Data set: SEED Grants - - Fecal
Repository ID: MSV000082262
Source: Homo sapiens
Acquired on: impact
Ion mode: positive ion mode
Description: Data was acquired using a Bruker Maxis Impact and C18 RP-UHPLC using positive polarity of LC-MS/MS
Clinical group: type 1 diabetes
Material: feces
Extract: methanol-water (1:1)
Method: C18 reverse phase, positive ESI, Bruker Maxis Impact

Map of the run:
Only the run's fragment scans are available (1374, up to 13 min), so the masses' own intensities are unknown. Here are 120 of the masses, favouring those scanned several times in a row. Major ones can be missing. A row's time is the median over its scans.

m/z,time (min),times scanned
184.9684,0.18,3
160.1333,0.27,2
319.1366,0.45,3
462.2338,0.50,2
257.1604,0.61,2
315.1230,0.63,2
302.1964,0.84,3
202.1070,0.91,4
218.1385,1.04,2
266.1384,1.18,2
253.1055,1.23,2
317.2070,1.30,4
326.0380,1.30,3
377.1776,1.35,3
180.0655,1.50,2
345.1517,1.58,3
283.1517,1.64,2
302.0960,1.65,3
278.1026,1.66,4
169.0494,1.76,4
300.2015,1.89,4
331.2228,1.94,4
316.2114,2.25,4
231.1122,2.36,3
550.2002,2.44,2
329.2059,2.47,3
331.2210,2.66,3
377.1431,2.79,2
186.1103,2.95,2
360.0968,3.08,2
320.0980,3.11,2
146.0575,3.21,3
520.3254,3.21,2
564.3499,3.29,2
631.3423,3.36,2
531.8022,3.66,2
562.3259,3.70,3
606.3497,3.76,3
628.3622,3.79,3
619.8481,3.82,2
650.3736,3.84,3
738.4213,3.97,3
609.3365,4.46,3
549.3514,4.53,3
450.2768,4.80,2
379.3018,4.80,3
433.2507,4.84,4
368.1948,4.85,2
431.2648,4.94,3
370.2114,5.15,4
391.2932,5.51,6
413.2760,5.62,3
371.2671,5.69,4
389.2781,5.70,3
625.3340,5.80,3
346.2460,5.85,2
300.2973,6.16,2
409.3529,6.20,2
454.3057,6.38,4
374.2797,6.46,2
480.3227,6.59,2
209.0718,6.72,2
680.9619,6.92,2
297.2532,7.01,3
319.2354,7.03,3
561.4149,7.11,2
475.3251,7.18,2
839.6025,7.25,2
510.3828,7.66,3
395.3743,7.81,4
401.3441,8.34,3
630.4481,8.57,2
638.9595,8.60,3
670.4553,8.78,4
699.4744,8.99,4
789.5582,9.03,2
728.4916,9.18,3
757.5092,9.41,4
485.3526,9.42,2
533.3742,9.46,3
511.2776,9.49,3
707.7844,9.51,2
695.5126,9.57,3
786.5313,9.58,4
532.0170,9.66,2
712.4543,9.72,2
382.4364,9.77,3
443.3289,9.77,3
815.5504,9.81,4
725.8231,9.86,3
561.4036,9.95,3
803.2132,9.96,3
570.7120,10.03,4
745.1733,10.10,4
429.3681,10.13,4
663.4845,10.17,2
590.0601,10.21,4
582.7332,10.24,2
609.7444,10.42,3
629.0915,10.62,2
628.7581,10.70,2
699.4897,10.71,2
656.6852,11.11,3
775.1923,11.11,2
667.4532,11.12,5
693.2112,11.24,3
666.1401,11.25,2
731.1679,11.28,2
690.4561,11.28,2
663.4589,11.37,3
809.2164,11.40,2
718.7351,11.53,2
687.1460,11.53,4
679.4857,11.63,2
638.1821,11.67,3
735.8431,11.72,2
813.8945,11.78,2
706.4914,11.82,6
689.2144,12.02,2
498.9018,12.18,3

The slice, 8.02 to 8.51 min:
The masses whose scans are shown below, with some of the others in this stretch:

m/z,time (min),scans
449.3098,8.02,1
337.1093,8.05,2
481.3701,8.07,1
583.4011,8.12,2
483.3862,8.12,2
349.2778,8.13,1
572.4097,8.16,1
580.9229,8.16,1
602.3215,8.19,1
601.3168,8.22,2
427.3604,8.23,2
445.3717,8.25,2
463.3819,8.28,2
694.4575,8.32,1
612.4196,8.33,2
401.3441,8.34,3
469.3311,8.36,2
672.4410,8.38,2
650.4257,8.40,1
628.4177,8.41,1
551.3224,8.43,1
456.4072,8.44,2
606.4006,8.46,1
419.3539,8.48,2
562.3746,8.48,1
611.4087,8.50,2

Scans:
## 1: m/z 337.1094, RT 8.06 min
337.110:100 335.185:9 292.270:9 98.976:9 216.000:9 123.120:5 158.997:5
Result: Tentative composition C18H18NaO5+. This ion alone may not settle the call.

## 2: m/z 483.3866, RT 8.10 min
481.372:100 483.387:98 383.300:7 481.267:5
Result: Ranked ion formulas (unconfirmed): C32H51O3+ 0.27.

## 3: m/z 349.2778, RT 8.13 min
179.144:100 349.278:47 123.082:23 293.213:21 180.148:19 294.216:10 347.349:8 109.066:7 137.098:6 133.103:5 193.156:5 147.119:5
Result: C22H37O3+; most likely C22H36O3 as [M+H]+. No structure assigned.
Peak formulas, by exact mass: 109.066: C7H9O+; 123.082: C8H11O+; 133.103: C10H13+; 137.098: C9H13O+; 147.119: C11H15+; 179.144: C12H19O+ loss of C10H18O2; 293.213: C18H29O3+ loss of C4H8; 349.278: precursor
Chance of each structure for C22H36O3 [M+H]+: 0.50 12,15-Epoxy-13,14-dimethyleicosa-10,12,14-trienoic acid, CCCCCc1oc(C=CCCCCCCCCC(=O)O)c(C)c1C; 0.04 10-(4-octylfuran-3-yl)dec-8-enoic acid, CCCCCCCCc1cocc1CC=CCCCCCCC(=O)O; 0.46 other

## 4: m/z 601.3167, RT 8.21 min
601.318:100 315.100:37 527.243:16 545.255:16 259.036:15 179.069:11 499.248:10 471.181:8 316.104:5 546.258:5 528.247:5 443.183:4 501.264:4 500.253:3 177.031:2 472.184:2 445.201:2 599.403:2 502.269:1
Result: C28H51NaO10P+; most likely C28H51O10P as [M+Na]+. No structure assigned. This scan alone may not settle the call.
Peak formulas, by exact mass: 443.183: C19H33NaO8P+ loss of C9H18O2; 471.181: C20H33NaO9P+ loss of C8H18O; 527.243: C24H41NaO9P+ loss of C4H10O; 545.255: C24H43NaO10P+ loss of C4H8; 601.318: precursor

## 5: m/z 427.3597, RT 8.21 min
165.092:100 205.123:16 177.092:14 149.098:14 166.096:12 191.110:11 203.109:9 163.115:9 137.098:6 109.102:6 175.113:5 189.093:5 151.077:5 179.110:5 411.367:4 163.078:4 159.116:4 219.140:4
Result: The ion is C29H47O2+. Likely class: Prenol lipids.
Peak formulas, by exact mass: 109.102: C8H13+; 137.098: C9H13O+; 149.098: C10H13O+; 151.077: C9H11O2+; 159.116: C12H15+; 165.092: C10H13O2+; 175.113: C12H15O+; 177.092: C11H13O2+; 189.093: C12H13O2+; 203.109: C13H15O2+; 205.123: C13H17O2+; 219.140: C14H19O2+
Chance of each structure for C29H46O2 [M+H]+: 0.48 CC(C)=CCCC(C)=CCCC(C)CCCC1(C)CCc2c(C)c(O)c(C)c(C)c2O1; 0.52 other

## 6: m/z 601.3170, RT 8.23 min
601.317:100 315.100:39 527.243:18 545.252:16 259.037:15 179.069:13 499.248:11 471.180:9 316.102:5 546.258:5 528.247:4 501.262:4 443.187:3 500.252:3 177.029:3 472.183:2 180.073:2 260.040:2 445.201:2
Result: C28H51NaO10P+; most likely C28H51O10P as [M+Na]+. No structure assigned. This scan alone may not settle the call.
Peak formulas, by exact mass: 177.029: C4H11NaO4P+; 471.180: C20H33NaO9P+ loss of C8H18O; 527.243: C24H41NaO9P+ loss of C4H10O; 545.252: C24H43NaO10P+ loss of C4H8; 601.317: precursor

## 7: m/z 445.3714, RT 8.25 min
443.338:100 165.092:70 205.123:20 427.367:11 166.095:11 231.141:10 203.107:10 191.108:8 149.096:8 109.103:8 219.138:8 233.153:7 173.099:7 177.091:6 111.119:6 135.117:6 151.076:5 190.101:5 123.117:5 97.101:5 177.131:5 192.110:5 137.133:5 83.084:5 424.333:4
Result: C29H49O3+; most likely C29H48O3 as [M+H]+. No structure assigned.

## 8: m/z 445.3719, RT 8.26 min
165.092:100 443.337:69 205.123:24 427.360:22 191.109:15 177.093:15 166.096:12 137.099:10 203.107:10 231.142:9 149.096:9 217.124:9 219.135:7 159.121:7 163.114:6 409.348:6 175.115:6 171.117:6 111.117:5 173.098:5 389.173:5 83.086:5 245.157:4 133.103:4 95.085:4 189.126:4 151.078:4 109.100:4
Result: C29H49O3+; most likely C29H48O3 as [M+H]+. No structure assigned. Likely class: Prenol lipids. This scan alone may not settle the call.
Peak formulas, by exact mass: 83.086: C6H11+; 95.085: C7H11+; 109.100: C8H13+; 111.117: C8H15+; 133.103: C10H13+; 149.096: C10H13O+; 163.114: C11H15O+; 165.092: C10H13O2+; 171.117: C13H15+; 173.098: C12H13O+; 177.093: C11H13O2+; 189.126: C13H17O+; 191.109: C12H15O2+; 203.107: C13H15O2+; 205.123: C13H17O2+; 217.124: C14H17O2+; 245.157: C16H21O2+; 409.348: C29H45O+ loss of 2 H2O; 427.360: C29H47O2+ loss of H2O
Chance of each structure for C29H48O3 [M+H]+: 0.07 Cc1c(C)c2c(c(C)c1O)CCC(C)(CCCC(C)CCCC(C)CCCC(C)C=O)O2 (in silico); 0.04 Cc1c(C)c2c(c(C)c1O)CC(=O)C(C)(CCCC(C)CCCC(C)CCCC(C)C)O2; 0.03 Cc1c(C)c2c(c(C)c1O)CCC(C)(CCCC(C)CCCC(C)CCCC1(C)CO1)O2 (in silico); 0.86 other

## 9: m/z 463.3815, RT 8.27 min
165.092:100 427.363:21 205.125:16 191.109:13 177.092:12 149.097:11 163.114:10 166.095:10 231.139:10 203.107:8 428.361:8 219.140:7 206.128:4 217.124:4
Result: C29H51O4+; most likely C29H50O4 as [M+H]+. No structure assigned. Likely class: Prenol lipids.
Peak formulas, by exact mass: 149.097: C10H13O+; 163.114: C11H15O+; 165.092: C10H13O2+; 177.092: C11H13O2+; 191.109: C12H15O2+; 203.107: C13H15O2+; 205.125: C13H17O2+; 217.124: C14H17O2+; 219.140: C14H19O2+; 231.139: C15H19O2+; 427.363: C29H47O2+ loss of 2 H2O
Chance of each structure for C29H50O4 [M+H]+: 0.22 Cc1c(C)c2c(c(C)c1O)CCC(C)(CCCC(C)CCCC(C)(O)CCCC(C)(C)O)O2; 0.05 Cc1c(C)c2c(c(C)c1O)CCC(C)(CCCC(C)CC(O)CC(C)CCCC(C)(C)O)O2; 0.04 CC1=C(C)C(=O)C(CCC(C)(O)CCCC(C)CCCC(C)CCCC(C)CO)=C(C)C1=O; 0.69 other

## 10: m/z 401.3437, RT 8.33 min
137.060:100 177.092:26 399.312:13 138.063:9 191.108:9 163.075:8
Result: Ranked ion formulas (unconfirmed): C27H45O2+ 0.70. Under C27H45O2+: fragments: 191.108 C12H15O2+, 177.092 C11H13O2+, 163.075 C10H11O2+, 137.060 C8H9O2+.

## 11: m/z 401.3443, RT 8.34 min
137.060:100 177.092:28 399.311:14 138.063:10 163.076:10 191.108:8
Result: Ranked ion formulas (unconfirmed): C27H45O2+ 0.54. Under C27H45O2+: assigned product ions: 191.108 C12H15O2+, 177.092 C11H13O2+, 163.076 C10H11O2+, 137.060 C8H9O2+.

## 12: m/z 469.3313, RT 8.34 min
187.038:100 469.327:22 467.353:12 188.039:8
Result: Ranked ion formulas (unconfirmed): C22H49N2O6S+ 0.09.

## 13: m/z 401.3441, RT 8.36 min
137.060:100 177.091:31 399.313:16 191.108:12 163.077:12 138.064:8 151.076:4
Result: Tentative composition C27H45O2+. This ion alone may not settle the call.
Peak formulas, by exact mass: 137.060: C8H9O2+; 151.076: C9H11O2+; 163.077: C10H11O2+; 177.091: C11H13O2+; 191.108: C12H15O2+

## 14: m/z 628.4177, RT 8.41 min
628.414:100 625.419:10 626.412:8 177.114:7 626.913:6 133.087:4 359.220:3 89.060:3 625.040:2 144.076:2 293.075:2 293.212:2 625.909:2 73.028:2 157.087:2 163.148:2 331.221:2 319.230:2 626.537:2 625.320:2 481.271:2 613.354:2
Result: Low-mass fragments fit 89.060 C4H9O2+, 73.028 C3H5O2+.

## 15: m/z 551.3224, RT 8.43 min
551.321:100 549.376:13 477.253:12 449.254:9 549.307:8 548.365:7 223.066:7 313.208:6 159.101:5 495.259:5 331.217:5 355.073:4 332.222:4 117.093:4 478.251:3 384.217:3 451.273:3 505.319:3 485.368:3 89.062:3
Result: Losses from the precursor: CH2O2 to 505.319, C4H8 to 495.259.

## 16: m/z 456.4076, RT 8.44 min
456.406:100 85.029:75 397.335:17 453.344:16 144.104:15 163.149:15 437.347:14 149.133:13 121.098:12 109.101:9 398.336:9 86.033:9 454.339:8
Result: Fragments are those of a acylcarnitine. Mass fits CAR 20:0, C27H53NO4, as [M+H]+.
Peak formulas, by exact mass: 85.029: C4H5O2+; 109.101: C8H13+; 144.104: C7H14NO2+; 149.133: C11H17+; 163.149: C12H19+; 397.335: C24H45O4+ loss of C3H9N; 456.406: precursor

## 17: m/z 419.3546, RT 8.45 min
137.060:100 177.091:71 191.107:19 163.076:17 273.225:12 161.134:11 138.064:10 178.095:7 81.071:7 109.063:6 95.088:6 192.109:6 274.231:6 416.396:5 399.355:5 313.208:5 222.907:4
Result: C27H47O3+; most likely C27H46O3 as [M+H]+. No structure assigned. Likely class: Prenol lipids.
Peak formulas, by exact mass: 81.071: C6H9+; 109.063: C7H9O+; 137.060: C8H9O2+; 161.134: C12H17+; 163.076: C10H11O2+; 177.091: C11H13O2+; 191.107: C12H15O2+; 273.225: C19H29O+ loss of C8H18O2
Chance of each structure for C27H46O3 [M+H]+: 0.49 Cc1cc(O)cc2c1OC(C)(CCCC(C)CCCC(C)CCCC(C)CO)CC2; 0.51 other

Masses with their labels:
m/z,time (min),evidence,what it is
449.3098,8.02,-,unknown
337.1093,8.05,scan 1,tentatively C18H18NaO5+
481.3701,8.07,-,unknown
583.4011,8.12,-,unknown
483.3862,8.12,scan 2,unknown
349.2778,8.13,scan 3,probably C22H36O3 [M+H]+
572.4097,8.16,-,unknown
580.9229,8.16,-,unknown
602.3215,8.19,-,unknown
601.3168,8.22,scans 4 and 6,probably C28H51O10P [M+Na]+
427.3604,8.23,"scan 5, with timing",probably [M+H-2H2O]+ of the molecule that gives 463.3819 (C29H50O4)
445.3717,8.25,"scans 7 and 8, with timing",probably [M+H-H2O]+ of the molecule that gives 463.3819 (C29H50O4)
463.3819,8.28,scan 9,probably C29H50O4 [M+H]+
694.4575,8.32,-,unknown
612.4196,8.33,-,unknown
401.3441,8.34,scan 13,tentatively C27H45O2+
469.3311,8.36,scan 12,unknown
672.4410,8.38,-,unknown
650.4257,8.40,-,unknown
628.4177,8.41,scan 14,unknown
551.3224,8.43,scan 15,unknown
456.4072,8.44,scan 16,"CAR 20:0, C27H53NO4 [M+H]+"
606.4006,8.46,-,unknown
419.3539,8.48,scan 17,probably C27H46O3 [M+H]+
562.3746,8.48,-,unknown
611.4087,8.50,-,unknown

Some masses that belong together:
- At 8.28 min, 3 masses probably come from one molecule, C29H50O4: 463.3819 [M+H]+, 445.3717 [M+H-H2O]+ and 427.3604 [M+H-2H2O]+.